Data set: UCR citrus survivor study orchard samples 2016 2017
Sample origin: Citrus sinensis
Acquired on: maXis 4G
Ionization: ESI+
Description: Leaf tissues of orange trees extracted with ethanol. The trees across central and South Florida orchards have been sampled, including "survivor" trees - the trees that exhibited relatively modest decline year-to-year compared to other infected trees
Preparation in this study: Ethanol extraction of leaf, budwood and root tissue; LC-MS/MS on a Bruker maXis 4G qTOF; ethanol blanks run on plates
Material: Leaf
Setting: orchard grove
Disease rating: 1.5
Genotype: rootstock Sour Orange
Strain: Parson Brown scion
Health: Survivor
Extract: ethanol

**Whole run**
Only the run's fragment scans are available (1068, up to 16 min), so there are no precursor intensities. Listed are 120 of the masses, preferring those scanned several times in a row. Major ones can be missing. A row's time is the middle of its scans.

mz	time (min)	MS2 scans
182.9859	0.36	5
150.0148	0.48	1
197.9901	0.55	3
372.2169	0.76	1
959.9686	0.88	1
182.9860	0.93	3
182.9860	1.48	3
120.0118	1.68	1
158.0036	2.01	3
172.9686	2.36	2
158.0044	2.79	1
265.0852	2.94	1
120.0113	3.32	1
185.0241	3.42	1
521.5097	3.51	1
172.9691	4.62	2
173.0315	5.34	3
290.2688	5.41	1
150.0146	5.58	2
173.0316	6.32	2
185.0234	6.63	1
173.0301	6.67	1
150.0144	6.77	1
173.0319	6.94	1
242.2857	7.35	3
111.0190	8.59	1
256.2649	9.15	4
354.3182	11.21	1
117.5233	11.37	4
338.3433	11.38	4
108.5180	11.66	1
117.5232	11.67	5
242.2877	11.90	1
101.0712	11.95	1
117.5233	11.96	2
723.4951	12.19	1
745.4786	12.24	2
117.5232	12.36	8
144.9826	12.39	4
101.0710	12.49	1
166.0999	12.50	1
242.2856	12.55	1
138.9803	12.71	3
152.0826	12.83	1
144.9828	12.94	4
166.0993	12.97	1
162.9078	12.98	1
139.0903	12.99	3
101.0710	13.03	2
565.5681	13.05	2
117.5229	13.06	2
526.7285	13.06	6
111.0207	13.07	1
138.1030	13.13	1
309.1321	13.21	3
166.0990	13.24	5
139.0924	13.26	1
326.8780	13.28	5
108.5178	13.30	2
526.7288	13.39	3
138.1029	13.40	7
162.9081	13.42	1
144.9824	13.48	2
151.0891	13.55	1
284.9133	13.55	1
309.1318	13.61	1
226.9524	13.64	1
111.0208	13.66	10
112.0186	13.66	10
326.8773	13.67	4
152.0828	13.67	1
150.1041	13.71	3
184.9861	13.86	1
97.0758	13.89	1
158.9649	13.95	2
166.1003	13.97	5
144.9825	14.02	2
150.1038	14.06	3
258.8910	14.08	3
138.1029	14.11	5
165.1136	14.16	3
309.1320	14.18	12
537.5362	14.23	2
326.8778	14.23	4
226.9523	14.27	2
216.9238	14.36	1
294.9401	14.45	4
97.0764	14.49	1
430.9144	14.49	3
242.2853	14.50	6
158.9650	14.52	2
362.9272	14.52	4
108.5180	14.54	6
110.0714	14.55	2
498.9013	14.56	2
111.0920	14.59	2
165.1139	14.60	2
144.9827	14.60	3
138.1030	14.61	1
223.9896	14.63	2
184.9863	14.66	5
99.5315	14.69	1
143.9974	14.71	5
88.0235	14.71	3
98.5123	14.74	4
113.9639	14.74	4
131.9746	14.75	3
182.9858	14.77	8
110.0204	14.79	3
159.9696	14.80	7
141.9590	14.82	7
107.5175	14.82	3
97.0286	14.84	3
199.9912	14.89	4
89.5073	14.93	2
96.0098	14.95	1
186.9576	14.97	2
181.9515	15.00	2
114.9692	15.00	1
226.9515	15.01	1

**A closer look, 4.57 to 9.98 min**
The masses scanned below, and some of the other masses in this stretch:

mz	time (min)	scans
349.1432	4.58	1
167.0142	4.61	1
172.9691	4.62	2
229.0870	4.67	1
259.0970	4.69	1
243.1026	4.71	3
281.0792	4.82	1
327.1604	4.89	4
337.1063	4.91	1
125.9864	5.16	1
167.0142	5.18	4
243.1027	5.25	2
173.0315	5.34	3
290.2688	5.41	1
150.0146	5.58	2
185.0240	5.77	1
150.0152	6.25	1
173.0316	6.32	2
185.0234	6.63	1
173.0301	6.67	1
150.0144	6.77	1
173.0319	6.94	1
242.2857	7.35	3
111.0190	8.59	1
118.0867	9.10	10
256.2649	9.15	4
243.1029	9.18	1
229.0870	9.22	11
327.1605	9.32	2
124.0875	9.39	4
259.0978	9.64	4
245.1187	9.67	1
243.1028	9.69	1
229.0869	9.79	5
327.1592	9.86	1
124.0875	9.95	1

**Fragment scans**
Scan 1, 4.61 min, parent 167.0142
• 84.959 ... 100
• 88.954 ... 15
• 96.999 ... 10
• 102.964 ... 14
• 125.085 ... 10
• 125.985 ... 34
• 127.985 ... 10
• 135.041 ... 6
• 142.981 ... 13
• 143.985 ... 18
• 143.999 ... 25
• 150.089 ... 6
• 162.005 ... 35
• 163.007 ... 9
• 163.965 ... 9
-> Reads as manganese adduct ion (MnC6H10NO+). Confidence 0.63.

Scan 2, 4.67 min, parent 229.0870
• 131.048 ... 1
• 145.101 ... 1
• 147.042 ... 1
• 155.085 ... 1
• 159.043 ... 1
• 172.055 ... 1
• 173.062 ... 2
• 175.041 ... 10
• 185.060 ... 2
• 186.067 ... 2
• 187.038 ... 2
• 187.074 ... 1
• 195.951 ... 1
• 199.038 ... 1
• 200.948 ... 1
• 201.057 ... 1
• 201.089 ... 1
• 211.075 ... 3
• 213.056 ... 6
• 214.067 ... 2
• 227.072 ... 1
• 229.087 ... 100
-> C14H13O3+; most likely C14H12O3 as [M+H]+. No structure assigned. Confidence 0.93.
Ranked candidates for C14H12O3 [M+H]+: Seselin, CC1(C)C=Cc2c(ccc3ccc(=O)oc23)O1 0.19; Xanthyletin, CC1(C)C=Cc2cc3ccc(=O)oc3cc2O1 0.11; not listed 0.70
Peaks: m/z 229.087 C14H13O3+ precursor; m/z 213.056 C13H9O3+; m/z 211.075 C14H11O2+; m/z 201.089 C13H13O2+; m/z 199.038 C12H7O3+; m/z 187.074 C12H11O2+; m/z 187.038 C11H7O3+; m/z 185.060 C12H9O2+; m/z 159.043 C10H7O2+; m/z 155.085 C12H11+; m/z 145.101 C11H13+; m/z 131.048 C9H7O+

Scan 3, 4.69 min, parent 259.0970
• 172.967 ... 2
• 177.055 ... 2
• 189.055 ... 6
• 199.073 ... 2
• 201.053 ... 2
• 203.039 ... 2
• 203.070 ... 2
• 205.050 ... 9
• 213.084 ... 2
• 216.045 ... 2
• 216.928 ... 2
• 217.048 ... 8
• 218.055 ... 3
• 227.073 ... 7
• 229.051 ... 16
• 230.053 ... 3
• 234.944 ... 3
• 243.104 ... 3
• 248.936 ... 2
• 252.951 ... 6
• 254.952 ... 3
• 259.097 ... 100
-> Ion formula C15H15O4+; adduct and structure open. A better scan would help confirm this. Confidence 0.97.
Ranked candidates for C15H14O4 [M+H]+: Xanthoxyletin, COc1c2c(cc3oc(=O)ccc13)OC(C)(C)C=C2 0.21; 4-methoxy-8,8-dimethylpyrano[2,3-f]chromen-2-one, COc1cc(=O)oc2c3c(ccc12)OC(C)(C)C=C3 0.08; Alloxanthoxyletin, COc1cc2oc(=O)ccc2c2c1C=CC(C)(C)O2 0.05; not listed 0.66
Peaks: m/z 259.097 C15H15O4+ precursor; m/z 229.051 C13H9O4+; m/z 217.048 C12H9O4+; m/z 205.050 C11H9O4+; m/z 203.070 C12H11O3+; m/z 201.053 C12H9O3+; m/z 189.055 C11H9O3+; m/z 177.055 C10H9O3+

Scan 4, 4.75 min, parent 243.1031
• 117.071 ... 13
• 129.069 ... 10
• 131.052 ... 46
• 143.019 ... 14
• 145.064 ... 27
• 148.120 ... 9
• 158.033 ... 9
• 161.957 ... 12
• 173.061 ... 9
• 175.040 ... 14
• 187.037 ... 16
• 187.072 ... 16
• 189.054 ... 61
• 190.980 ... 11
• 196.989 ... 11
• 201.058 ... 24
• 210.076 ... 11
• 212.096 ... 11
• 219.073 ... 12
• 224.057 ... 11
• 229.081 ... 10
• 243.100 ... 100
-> Tentative composition C15H15O3+.

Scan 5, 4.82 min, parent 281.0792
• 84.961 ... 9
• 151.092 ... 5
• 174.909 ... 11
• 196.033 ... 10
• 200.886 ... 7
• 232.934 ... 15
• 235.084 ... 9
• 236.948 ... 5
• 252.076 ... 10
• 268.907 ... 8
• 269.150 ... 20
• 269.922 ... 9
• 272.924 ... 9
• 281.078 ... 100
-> Ion formula C15H14NaO4+; adduct and structure open. This ion alone may not settle the call.

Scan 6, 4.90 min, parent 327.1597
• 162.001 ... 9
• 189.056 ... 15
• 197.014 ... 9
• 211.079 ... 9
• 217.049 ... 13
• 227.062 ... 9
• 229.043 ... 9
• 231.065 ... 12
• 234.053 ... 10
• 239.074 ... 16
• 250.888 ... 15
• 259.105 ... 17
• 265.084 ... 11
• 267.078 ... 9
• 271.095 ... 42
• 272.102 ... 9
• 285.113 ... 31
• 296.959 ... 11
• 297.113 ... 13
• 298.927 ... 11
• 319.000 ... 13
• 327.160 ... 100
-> Tentative composition C20H23O4+.

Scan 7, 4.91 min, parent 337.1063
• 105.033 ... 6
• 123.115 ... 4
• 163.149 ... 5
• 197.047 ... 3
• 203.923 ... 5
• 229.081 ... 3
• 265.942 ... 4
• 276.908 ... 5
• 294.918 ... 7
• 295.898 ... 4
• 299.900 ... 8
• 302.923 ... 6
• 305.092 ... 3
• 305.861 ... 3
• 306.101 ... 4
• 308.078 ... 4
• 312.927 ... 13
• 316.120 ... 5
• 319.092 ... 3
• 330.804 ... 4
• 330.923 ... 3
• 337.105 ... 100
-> Tentative composition C18H18NaO5+. This ion alone may not settle the call.

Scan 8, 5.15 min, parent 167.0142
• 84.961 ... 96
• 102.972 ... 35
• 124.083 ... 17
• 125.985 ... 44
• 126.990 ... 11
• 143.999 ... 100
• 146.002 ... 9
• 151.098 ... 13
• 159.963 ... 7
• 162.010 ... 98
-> Reads as manganese adduct ion (MnC6H10NO+). Confidence 0.63.

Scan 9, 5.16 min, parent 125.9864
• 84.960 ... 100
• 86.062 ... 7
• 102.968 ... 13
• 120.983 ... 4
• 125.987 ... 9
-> Reads as calcium adduct ion (CaC3H4NO2+). Confidence 0.65.

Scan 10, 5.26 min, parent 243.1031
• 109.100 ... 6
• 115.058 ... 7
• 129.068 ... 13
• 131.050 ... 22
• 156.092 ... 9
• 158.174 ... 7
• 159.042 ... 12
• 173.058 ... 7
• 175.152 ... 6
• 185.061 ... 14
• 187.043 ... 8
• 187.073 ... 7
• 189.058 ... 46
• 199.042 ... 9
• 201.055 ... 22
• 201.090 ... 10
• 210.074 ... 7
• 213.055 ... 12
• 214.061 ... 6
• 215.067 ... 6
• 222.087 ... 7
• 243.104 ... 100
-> Neutral losses: C3H6 to 201.055.

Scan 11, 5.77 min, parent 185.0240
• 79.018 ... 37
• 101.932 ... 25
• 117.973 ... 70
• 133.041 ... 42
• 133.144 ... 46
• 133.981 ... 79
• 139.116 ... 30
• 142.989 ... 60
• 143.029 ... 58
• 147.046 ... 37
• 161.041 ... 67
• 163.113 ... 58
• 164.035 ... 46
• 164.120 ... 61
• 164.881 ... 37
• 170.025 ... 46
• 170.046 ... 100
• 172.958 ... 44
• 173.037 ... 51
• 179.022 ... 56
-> No confident match or formula.

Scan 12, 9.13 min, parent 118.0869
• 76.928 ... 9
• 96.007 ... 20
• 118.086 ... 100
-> Ion formula C5H12NO2+; adduct and structure open.

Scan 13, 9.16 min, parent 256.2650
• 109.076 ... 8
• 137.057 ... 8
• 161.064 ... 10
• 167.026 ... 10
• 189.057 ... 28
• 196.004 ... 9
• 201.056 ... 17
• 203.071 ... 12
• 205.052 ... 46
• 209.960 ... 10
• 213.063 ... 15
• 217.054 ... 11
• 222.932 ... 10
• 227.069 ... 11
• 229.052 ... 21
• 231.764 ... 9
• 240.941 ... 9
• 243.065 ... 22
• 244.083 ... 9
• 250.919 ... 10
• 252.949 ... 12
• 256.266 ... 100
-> No confident match or formula.

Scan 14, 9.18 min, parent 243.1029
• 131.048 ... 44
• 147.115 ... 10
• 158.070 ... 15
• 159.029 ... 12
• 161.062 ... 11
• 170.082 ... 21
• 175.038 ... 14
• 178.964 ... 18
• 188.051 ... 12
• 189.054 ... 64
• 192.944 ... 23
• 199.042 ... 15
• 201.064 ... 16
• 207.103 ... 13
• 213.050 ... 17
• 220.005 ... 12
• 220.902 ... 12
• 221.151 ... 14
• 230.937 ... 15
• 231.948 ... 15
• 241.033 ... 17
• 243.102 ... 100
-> Ion formula C15H15O3+; adduct and structure open. A better scan would help confirm this.

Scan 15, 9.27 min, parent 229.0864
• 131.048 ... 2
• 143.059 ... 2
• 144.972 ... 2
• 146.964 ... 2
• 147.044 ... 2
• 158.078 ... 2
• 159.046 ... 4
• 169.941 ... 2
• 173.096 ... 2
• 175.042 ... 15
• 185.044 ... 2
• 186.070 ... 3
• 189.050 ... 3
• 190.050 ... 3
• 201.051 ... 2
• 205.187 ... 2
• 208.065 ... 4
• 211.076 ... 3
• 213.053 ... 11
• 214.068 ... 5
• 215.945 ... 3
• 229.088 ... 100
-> Ion formula C14H13O3+; adduct and structure open.

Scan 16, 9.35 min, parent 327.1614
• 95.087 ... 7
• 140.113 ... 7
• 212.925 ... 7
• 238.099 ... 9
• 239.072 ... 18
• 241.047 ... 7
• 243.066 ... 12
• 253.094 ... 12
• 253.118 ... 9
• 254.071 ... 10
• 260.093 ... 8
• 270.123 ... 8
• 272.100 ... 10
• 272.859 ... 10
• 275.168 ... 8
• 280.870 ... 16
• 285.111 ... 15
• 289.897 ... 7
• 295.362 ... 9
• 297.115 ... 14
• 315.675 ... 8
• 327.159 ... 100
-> Tentative composition C20H23O4+. A better scan would help confirm this.

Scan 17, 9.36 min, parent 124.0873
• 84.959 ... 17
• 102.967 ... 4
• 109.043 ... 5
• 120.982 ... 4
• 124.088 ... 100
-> Tentative composition C6H10N3+. A better scan would help confirm this.

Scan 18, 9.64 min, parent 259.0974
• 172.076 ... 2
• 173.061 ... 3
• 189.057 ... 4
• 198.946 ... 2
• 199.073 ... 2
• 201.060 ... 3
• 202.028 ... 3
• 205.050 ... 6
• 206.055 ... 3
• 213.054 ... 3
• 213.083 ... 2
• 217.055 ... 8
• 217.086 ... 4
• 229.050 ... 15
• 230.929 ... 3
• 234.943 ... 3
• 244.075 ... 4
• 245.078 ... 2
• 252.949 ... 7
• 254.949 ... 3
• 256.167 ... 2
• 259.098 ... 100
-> Tentative composition C15H15O4+.

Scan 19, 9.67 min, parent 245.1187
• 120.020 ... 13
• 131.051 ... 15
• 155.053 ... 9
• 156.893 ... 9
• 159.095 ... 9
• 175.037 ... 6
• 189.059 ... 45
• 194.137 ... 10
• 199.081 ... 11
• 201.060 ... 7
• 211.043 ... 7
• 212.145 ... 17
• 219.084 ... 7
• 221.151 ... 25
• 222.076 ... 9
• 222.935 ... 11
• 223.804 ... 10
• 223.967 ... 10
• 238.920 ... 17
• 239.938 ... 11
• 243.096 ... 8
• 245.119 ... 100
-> Tentative composition C15H17O3+. A better scan would help confirm this.

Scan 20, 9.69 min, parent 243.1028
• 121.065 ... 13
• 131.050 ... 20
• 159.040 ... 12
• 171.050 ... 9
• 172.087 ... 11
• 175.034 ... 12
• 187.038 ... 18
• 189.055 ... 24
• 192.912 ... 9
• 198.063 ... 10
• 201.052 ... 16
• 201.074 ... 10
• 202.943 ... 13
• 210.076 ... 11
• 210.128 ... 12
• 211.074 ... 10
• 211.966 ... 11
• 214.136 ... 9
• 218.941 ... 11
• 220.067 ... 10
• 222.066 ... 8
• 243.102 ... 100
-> Tentative composition C15H15O3+.

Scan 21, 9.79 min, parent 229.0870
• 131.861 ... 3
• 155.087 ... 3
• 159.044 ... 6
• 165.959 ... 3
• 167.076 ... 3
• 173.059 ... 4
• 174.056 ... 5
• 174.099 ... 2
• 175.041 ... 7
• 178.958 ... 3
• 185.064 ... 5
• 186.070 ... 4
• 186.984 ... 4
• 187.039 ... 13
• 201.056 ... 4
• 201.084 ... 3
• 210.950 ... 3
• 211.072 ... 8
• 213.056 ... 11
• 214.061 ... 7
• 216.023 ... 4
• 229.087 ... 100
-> Ion formula C14H13O3+; adduct and structure open.

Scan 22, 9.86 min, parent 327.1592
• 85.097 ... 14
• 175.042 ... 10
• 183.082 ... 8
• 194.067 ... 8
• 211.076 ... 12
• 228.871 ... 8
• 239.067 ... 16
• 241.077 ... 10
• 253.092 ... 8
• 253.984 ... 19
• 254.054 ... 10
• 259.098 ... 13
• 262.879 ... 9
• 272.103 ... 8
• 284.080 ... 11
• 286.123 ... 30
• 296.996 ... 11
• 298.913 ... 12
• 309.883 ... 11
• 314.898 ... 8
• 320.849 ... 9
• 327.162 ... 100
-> Neutral losses: C5H8 to 259.098.

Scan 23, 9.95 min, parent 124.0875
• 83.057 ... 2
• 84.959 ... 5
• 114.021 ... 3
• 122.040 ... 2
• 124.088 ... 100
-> Tentative composition C6H10N3+. A better scan would help confirm this.

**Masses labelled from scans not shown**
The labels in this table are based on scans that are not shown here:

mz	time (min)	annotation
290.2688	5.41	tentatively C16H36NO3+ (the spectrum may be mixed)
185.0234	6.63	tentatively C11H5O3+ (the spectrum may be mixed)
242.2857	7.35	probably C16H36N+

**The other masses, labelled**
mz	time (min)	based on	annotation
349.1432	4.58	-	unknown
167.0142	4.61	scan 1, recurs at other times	probably a manganese adduct ion (perhaps background, or a peak's tail)
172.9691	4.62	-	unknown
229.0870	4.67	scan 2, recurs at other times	probably C14H12O3 [M+H]+ (perhaps background, or a peak's tail)
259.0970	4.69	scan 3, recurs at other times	probably C15H15O4+ (perhaps background, or a peak's tail)
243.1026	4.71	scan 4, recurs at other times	tentatively C15H15O3+ (perhaps background, or a peak's tail)
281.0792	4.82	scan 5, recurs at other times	probably C15H14NaO4+ (perhaps background, or a peak's tail)
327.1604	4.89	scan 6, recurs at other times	tentatively C20H23O4+ (perhaps background, or a peak's tail)
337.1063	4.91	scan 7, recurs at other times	tentatively C18H18NaO5+ (perhaps background, or a peak's tail)
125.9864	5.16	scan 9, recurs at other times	probably a calcium adduct ion (perhaps background, or a peak's tail)
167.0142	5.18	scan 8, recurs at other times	probably a manganese adduct ion (perhaps background, or a peak's tail)
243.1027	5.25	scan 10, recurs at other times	unknown (perhaps background, or a peak's tail)
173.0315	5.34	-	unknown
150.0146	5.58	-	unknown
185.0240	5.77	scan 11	unknown
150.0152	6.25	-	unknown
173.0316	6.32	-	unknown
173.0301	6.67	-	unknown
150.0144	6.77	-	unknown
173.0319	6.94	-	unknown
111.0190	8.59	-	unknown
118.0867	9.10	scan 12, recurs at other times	probably C5H12NO2+ (perhaps background, or a peak's tail)
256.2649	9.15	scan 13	unknown
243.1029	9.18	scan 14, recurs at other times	probably C15H15O3+ (perhaps background, or a peak's tail)
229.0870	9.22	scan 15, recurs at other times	probably C14H13O3+ (perhaps background, or a peak's tail)
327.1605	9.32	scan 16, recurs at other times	tentatively C20H23O4+ (perhaps background, or a peak's tail)
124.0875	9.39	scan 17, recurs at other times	tentatively C6H10N3+ (perhaps background, or a peak's tail)
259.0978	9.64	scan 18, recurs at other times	tentatively C15H15O4+ (perhaps background, or a peak's tail)
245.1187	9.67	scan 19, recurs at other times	tentatively C15H17O3+ (perhaps background, or a peak's tail)
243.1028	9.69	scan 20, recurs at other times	tentatively C15H15O3+ (perhaps background, or a peak's tail)
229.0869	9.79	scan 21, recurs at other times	probably C14H13O3+ (perhaps background, or a peak's tail)
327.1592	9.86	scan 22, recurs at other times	unknown (perhaps background, or a peak's tail)
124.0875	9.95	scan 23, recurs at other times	tentatively C6H10N3+ (perhaps background, or a peak's tail)